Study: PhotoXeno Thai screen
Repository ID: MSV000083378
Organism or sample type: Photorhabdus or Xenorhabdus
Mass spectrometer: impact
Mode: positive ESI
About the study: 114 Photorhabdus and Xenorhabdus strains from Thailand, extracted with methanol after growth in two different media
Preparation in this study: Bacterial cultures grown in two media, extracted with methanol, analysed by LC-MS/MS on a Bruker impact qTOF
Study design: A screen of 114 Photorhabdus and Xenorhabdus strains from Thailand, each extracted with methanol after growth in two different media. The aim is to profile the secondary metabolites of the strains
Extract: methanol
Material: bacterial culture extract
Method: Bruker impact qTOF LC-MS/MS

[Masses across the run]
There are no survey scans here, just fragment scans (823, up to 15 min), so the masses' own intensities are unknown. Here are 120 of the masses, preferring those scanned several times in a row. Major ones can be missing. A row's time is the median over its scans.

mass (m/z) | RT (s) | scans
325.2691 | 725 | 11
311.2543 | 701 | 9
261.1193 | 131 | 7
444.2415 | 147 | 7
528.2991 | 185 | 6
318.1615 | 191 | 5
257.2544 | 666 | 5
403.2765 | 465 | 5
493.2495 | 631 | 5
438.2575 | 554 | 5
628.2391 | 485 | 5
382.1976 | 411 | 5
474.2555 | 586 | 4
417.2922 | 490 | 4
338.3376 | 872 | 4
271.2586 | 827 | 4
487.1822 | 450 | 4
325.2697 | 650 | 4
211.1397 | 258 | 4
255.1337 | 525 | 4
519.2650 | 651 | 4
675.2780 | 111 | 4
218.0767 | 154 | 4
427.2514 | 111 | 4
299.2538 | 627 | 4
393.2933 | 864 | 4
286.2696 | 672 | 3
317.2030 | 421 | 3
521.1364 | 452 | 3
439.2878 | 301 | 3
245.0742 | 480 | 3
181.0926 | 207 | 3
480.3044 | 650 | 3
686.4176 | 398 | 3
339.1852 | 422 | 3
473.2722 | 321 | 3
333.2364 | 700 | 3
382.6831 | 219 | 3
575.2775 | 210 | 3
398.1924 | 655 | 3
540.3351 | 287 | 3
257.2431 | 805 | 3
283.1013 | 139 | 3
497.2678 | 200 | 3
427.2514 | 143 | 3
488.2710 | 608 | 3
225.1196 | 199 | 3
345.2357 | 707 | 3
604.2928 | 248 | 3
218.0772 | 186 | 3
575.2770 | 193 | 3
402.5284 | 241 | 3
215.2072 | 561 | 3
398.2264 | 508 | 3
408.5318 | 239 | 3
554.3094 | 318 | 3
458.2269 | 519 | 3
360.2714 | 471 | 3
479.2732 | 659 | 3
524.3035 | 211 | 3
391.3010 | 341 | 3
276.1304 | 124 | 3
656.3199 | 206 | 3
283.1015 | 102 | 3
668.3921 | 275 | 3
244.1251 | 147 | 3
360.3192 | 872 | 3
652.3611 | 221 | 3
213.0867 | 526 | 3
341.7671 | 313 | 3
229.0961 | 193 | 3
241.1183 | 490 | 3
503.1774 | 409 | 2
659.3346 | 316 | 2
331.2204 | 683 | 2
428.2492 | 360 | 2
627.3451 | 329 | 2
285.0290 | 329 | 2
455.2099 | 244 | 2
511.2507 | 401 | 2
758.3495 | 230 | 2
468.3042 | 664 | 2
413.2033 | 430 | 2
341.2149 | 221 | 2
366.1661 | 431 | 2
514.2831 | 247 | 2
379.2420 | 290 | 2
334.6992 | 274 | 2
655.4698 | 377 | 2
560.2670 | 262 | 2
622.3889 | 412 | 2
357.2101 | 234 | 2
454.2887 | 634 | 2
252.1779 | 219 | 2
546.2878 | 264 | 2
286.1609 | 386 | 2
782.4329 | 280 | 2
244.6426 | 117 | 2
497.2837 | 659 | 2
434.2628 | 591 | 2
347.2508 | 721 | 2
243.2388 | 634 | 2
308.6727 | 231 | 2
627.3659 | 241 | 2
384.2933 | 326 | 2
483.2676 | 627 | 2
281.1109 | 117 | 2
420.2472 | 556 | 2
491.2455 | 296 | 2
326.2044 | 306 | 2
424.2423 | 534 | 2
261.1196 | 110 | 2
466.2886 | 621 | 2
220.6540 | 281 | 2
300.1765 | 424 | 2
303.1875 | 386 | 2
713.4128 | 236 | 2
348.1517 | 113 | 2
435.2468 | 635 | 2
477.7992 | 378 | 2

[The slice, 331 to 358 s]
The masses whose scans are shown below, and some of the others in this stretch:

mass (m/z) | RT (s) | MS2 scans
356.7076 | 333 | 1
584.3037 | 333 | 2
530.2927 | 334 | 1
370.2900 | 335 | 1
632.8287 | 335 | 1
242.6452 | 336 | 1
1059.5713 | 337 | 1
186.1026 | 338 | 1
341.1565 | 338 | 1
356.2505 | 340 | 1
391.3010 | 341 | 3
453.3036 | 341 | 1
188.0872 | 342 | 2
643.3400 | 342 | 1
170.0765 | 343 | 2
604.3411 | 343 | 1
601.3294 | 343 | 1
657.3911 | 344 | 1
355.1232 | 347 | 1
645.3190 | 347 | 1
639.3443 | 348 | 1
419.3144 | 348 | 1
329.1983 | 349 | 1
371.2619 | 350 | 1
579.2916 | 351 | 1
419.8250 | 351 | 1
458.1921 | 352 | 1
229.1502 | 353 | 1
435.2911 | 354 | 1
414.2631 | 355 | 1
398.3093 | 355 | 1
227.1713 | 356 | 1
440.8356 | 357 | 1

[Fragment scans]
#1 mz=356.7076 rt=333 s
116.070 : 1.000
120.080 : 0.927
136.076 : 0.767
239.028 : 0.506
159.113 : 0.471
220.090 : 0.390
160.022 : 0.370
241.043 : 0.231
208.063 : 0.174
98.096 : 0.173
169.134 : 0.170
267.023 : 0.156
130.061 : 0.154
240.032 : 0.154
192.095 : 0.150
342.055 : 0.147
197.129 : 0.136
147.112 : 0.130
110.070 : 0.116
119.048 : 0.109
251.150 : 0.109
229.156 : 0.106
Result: Low-mass fragments fit 116.070 C5H10NO2+, 98.096 C6H12N+. Formula: undetermined. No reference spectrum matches.

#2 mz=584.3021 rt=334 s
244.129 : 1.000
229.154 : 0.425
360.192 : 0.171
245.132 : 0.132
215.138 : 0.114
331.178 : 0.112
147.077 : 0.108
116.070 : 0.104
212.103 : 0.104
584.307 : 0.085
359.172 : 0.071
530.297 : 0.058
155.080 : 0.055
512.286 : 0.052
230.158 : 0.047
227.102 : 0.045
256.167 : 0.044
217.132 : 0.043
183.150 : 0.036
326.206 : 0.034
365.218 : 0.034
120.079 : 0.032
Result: Tentative composition C30H42N5O7+. This ion alone may not settle the call. (p = 0.51).
Peak assignments: 116.070: C5H10NO2+ | 147.077: C5H11N2O3+ | 155.080: C7H11N2O2+ | 212.103: C9H14N3O3+ | 215.138: C10H19N2O3+ | 217.132: C13H17N2O+ | 227.102: C10H15N2O4+ | 229.154: C11H21N2O3+ | 512.286: C27H38N5O5+ | 530.297: C27H40N5O6+ | 584.307: C30H42N5O7+ precursor

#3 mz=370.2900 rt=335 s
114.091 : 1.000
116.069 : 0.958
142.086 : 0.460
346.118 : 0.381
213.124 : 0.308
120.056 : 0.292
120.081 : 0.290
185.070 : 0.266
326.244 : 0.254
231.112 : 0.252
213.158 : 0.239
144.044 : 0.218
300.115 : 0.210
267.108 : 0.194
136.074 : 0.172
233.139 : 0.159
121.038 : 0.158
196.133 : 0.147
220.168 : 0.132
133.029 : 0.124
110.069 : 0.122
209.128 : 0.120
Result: Tentative composition C21H40NO4+. (p = 0.60).
Peak assignments: 114.091: C6H12NO+ | 116.069: C5H10NO2+ | 133.029: C8H5O2+ | 136.074: C8H10NO+ | 142.086: C7H12NO2+ | 196.133: C11H18NO2+

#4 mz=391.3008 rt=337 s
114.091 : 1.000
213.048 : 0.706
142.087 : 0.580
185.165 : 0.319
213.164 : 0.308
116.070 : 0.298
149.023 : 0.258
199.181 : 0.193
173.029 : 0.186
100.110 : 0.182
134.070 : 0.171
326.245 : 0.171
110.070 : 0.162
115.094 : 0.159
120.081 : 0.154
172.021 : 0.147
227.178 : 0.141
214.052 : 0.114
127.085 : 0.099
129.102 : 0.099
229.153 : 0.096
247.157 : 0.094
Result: Low-mass fragments fit 116.070 C5H10NO2+, 100.110 C6H14N+. Formula: undetermined. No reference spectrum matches.

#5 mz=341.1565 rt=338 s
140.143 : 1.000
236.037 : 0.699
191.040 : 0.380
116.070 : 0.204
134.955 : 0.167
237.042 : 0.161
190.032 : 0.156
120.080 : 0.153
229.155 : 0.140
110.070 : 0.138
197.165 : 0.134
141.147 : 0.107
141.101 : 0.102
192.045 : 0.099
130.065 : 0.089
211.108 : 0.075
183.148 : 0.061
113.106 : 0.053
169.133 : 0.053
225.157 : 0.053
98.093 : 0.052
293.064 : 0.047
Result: Low-mass fragments fit 140.143 C9H18N+, 116.070 C5H10NO2+, 113.106 C6H13N2+. Formula: undetermined. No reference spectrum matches.

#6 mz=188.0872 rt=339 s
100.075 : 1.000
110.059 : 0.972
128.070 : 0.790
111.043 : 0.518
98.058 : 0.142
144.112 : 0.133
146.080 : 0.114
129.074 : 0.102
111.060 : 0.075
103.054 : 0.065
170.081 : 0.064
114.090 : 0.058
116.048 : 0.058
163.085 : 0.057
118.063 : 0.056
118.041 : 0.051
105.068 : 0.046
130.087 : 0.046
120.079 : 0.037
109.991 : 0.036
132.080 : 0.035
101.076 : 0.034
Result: Low-mass fragments fit 146.080 C6H12NO3+. Tentative formulas, best first: C6H15NNaO4+, score 0.08. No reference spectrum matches.

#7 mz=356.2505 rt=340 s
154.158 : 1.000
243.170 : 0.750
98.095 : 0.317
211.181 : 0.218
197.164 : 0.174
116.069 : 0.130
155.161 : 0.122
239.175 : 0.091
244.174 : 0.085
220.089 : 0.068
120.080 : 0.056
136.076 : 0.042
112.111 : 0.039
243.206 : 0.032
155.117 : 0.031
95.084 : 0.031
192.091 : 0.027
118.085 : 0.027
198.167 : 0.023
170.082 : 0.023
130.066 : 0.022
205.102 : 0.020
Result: C18H34N3O4+; most likely C18H33N3O4 as [M+H]+. No structure assigned. (p = 0.75). Class: Carboxylic acids and derivatives. This scan alone may not settle the call.
Peak assignments: 98.095: C6H12N+ | 116.069: C5H10NO2+ | 136.076: C8H10NO+ | 154.158: C10H20N+ | 197.164: C11H21N2O+ | 211.181: C12H23N2O+ | 239.175: C13H23N2O2+

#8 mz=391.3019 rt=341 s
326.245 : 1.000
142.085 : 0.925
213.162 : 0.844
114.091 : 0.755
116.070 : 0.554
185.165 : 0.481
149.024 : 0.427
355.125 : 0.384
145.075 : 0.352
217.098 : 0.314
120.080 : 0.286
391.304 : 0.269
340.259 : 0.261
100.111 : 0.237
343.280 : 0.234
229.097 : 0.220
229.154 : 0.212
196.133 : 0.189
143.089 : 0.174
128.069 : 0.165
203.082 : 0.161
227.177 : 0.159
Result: Low-mass fragments fit 116.070 C5H10NO2+, 100.111 C6H14N+. Formula: undetermined. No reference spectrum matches.

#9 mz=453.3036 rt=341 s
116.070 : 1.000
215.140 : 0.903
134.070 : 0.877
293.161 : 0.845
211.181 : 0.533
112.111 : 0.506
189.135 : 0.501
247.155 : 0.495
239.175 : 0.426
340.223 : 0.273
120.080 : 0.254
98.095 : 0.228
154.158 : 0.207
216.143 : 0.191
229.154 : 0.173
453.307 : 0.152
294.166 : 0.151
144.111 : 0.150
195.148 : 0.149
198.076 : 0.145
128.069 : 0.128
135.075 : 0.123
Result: C23H41N4O5+; most likely C23H40N4O5 as [M+H]+. No structure assigned. This scan alone may not settle the call. (p = 0.70).
Peak assignments: 98.095: C6H12N+ | 112.111: C7H14N+ | 116.070: C5H10NO2+ | 128.069: C6H10NO2+ | 134.070: C7H8N3+ | 144.111: C6H14N3O+ | 154.158: C10H20N+ | 189.135: C7H17N4O2+ | 195.148: C11H19N2O+ | 198.076: C9H12NO4+ | 211.181: C12H23N2O+ | 229.154: C11H21N2O3+ | 293.161: C14H21N4O3+ | 453.307: C23H41N4O5+ precursor

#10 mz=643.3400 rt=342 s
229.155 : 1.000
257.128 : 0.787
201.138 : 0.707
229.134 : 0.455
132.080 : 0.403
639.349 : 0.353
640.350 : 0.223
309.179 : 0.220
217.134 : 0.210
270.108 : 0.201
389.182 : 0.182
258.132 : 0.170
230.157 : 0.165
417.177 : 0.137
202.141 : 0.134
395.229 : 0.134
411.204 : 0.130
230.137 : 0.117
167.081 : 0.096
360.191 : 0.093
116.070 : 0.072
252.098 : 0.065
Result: Low-mass fragments fit 116.070 C5H10NO2+. Formula: undetermined. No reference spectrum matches.

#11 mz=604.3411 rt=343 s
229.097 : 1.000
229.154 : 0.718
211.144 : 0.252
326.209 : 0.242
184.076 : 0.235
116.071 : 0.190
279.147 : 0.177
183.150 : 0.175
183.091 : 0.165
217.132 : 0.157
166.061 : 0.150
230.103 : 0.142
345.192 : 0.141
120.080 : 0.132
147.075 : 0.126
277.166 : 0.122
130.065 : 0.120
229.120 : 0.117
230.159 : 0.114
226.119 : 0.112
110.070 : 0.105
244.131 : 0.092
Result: C29H46N7O7+; most likely C29H45N7O7 as [M+H]+. No structure assigned. (p = 0.88). Class: Polypeptides.
Peak assignments: 110.070: C5H8N3+ | 116.071: C5H10NO2+ | 130.065: C9H8N+ | 147.075: C5H11N2O3+ | 166.061: C7H8N3O2+ | 183.091: C12H11N2+ | 183.150: C10H19N2O+ | 211.144: C11H19N2O2+ | 217.132: C13H17N2O+ | 229.097: C13H13N2O2+ | 229.154: C11H21N2O3+

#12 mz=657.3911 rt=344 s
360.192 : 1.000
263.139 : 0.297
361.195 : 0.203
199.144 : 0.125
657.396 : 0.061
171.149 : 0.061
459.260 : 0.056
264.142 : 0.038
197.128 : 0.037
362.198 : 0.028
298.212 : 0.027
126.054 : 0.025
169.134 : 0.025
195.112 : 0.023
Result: Likely CC(C)C(N)C(=O)NC(C(=O)NC(C(=O)N1CCCC1C(=O)N1CCCC1C(=O)NC(Cc1ccccc1)C(=O)O)C(C)C)C(C)C or a close isomer (C34H52N6O7, [M+H]+). (p = 0.72). Class: Polypeptides.
Peak assignments: 171.149: C9H19N2O+ | 199.144: C10H19N2O2+ | 459.260: C24H35N4O5+ | 657.396: C34H53N6O7+ precursor

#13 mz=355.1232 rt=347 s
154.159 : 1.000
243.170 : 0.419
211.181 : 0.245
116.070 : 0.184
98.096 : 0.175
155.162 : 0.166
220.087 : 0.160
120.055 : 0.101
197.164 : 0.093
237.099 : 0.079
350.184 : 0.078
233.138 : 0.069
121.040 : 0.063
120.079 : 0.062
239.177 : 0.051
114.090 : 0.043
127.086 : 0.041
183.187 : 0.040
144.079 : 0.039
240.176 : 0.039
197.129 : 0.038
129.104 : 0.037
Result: Low-mass fragments fit 154.159 C10H20N+, 116.070 C5H10NO2+, 98.096 C6H12N+. Formula: undetermined. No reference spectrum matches.

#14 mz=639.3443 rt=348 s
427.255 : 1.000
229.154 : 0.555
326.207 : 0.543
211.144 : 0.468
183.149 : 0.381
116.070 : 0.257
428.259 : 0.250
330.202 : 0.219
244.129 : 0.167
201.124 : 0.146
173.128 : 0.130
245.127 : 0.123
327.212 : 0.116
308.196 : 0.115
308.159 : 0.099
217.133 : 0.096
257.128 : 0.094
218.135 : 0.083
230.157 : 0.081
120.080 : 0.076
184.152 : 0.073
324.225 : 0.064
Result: C33H47N6O7+; most likely C33H46N6O7 as [M+H]+. No structure assigned. This scan alone may not settle the call. (p = 0.85).
Peak assignments: 116.070: C5H10NO2+ | 173.128: C8H17N2O2+ | 183.149: C10H19N2O+ | 201.124: C9H17N2O3+ | 211.144: C11H19N2O2+ | 217.133: C13H17N2O+ | 229.154: C11H21N2O3+ | 245.127: C14H17N2O2+ | 308.159: C15H22N3O4+

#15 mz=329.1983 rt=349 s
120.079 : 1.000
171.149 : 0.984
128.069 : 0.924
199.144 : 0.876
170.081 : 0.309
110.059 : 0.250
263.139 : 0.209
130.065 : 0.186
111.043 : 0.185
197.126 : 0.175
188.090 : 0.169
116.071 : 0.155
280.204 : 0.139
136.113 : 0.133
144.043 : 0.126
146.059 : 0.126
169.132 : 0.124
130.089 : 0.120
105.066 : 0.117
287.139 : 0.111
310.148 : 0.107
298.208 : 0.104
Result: Low-mass fragments fit 116.071 C5H10NO2+. Formula: undetermined. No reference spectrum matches.

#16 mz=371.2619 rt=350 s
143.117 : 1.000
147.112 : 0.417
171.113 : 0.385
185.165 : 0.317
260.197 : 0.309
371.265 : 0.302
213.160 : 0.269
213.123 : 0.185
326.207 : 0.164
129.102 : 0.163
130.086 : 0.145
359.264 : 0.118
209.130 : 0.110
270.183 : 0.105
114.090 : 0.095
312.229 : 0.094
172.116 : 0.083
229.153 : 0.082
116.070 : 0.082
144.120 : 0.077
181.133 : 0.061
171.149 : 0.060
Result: Losses from the precursor: C2H7N to 326.207. Low-mass fragments fit 116.070 C5H10NO2+. Tentative formulas, best first: C18H35N4O4+, score 0.09. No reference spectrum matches.

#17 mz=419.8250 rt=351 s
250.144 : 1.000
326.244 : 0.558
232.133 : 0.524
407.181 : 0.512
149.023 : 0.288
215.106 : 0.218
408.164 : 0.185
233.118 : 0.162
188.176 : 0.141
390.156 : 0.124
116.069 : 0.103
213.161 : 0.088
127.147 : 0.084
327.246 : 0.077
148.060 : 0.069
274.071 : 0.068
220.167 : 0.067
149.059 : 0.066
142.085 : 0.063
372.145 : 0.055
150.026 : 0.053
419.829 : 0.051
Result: Low-mass fragments fit 127.147 C9H19+, 116.069 C5H10NO2+. Formula: undetermined. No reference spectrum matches.

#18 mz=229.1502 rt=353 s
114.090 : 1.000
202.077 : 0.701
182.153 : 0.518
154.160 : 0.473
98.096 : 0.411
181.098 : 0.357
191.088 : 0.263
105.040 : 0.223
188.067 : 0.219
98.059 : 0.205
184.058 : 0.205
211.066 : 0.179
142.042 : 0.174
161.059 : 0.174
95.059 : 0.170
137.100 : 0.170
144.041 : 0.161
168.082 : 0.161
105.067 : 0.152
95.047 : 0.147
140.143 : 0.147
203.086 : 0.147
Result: Low-mass fragments fit 154.160 C10H20N+, 140.143 C9H18N+, 98.096 C6H12N+. Formula: undetermined. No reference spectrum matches.

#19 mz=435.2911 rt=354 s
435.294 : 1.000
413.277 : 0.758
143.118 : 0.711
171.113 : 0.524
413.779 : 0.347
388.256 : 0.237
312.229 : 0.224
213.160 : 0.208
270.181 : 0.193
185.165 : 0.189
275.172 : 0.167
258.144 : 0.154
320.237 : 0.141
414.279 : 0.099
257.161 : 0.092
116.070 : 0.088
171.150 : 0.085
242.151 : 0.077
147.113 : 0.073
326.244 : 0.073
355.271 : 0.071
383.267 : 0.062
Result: Low-mass fragments fit 171.150 C9H19N2O+, 116.070 C5H10NO2+. Formula: undetermined. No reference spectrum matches.

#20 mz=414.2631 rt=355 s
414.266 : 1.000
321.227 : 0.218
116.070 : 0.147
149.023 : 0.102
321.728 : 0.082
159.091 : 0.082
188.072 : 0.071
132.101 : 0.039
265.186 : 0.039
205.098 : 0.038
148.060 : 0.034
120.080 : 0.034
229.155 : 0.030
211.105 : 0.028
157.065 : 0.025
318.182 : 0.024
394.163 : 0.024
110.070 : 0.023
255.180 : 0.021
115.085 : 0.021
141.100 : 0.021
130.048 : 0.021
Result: Low-mass fragments fit 116.070 C5H10NO2+, 115.085 C5H11N2O+. Formula: undetermined. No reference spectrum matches.

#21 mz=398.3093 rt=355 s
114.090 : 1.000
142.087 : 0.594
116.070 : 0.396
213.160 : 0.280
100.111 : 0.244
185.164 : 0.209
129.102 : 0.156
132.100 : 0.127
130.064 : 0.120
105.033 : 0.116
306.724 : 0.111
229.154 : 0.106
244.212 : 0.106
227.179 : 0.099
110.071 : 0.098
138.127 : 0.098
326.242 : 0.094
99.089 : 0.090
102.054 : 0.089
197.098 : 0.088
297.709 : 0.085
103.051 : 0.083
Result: Low-mass fragments fit 116.070 C5H10NO2+, 102.054 C4H8NO2+, 100.111 C6H14N+, 99.089 C5H11N2+. Tentative formulas, best first: C20H40N5O3+, score 0.13. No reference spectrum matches.

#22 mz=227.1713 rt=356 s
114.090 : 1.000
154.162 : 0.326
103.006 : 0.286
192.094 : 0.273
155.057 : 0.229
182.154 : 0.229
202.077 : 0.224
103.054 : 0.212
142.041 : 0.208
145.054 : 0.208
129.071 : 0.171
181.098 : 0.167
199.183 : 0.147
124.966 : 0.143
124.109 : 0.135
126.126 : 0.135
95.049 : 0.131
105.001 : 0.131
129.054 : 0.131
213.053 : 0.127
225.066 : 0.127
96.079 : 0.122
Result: Tentative composition C12H23N2O2+. This scan alone may not settle the call. Some main peaks are unassigned, so the spectrum may be mixed.

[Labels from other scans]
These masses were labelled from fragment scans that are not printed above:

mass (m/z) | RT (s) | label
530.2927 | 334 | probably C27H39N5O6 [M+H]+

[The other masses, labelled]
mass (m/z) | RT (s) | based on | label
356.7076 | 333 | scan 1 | unlabelled
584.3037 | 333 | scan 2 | tentatively C30H42N5O7+
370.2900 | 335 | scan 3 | tentatively C21H40NO4+
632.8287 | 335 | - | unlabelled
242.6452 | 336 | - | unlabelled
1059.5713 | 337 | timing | probably [2M+H]+ of the molecule that gives 530.2927 (C27H39N5O6)
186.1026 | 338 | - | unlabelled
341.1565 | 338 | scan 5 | unlabelled
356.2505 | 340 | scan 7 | probably C18H33N3O4 [M+H]+
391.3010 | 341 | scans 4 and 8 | unlabelled
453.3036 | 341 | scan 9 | probably C23H40N4O5 [M+H]+
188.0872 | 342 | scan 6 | unlabelled
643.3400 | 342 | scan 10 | unlabelled
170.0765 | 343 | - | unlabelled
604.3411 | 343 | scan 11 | probably C29H45N7O7 [M+H]+
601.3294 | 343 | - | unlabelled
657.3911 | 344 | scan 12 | likely CC(C)C(N)C(=O)NC(C(=O)NC(C(=O)N1CCCC1C(=O)N1CCCC1C(=O)NC(Cc1ccccc1)C(=O)O)C(C)C)C(C)C or an isomer, C34H52N6O7 [M+H]+
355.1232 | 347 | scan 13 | unlabelled
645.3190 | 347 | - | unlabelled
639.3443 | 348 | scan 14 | probably C33H46N6O7 [M+H]+
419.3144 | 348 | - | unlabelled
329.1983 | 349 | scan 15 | unlabelled
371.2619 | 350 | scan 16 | unlabelled
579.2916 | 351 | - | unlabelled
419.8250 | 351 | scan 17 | unlabelled
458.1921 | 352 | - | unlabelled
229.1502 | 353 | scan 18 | unlabelled
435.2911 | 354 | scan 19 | unlabelled
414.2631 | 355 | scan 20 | unlabelled
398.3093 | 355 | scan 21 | unlabelled
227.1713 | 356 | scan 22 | tentatively C12H23N2O2+ (the spectrum may be mixed)
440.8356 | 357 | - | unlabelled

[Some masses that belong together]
- At 334 s, 2 masses probably come from one molecule, C27H39N5O6: 530.2927 [M+H]+ and 1059.5713 [2M+H]+.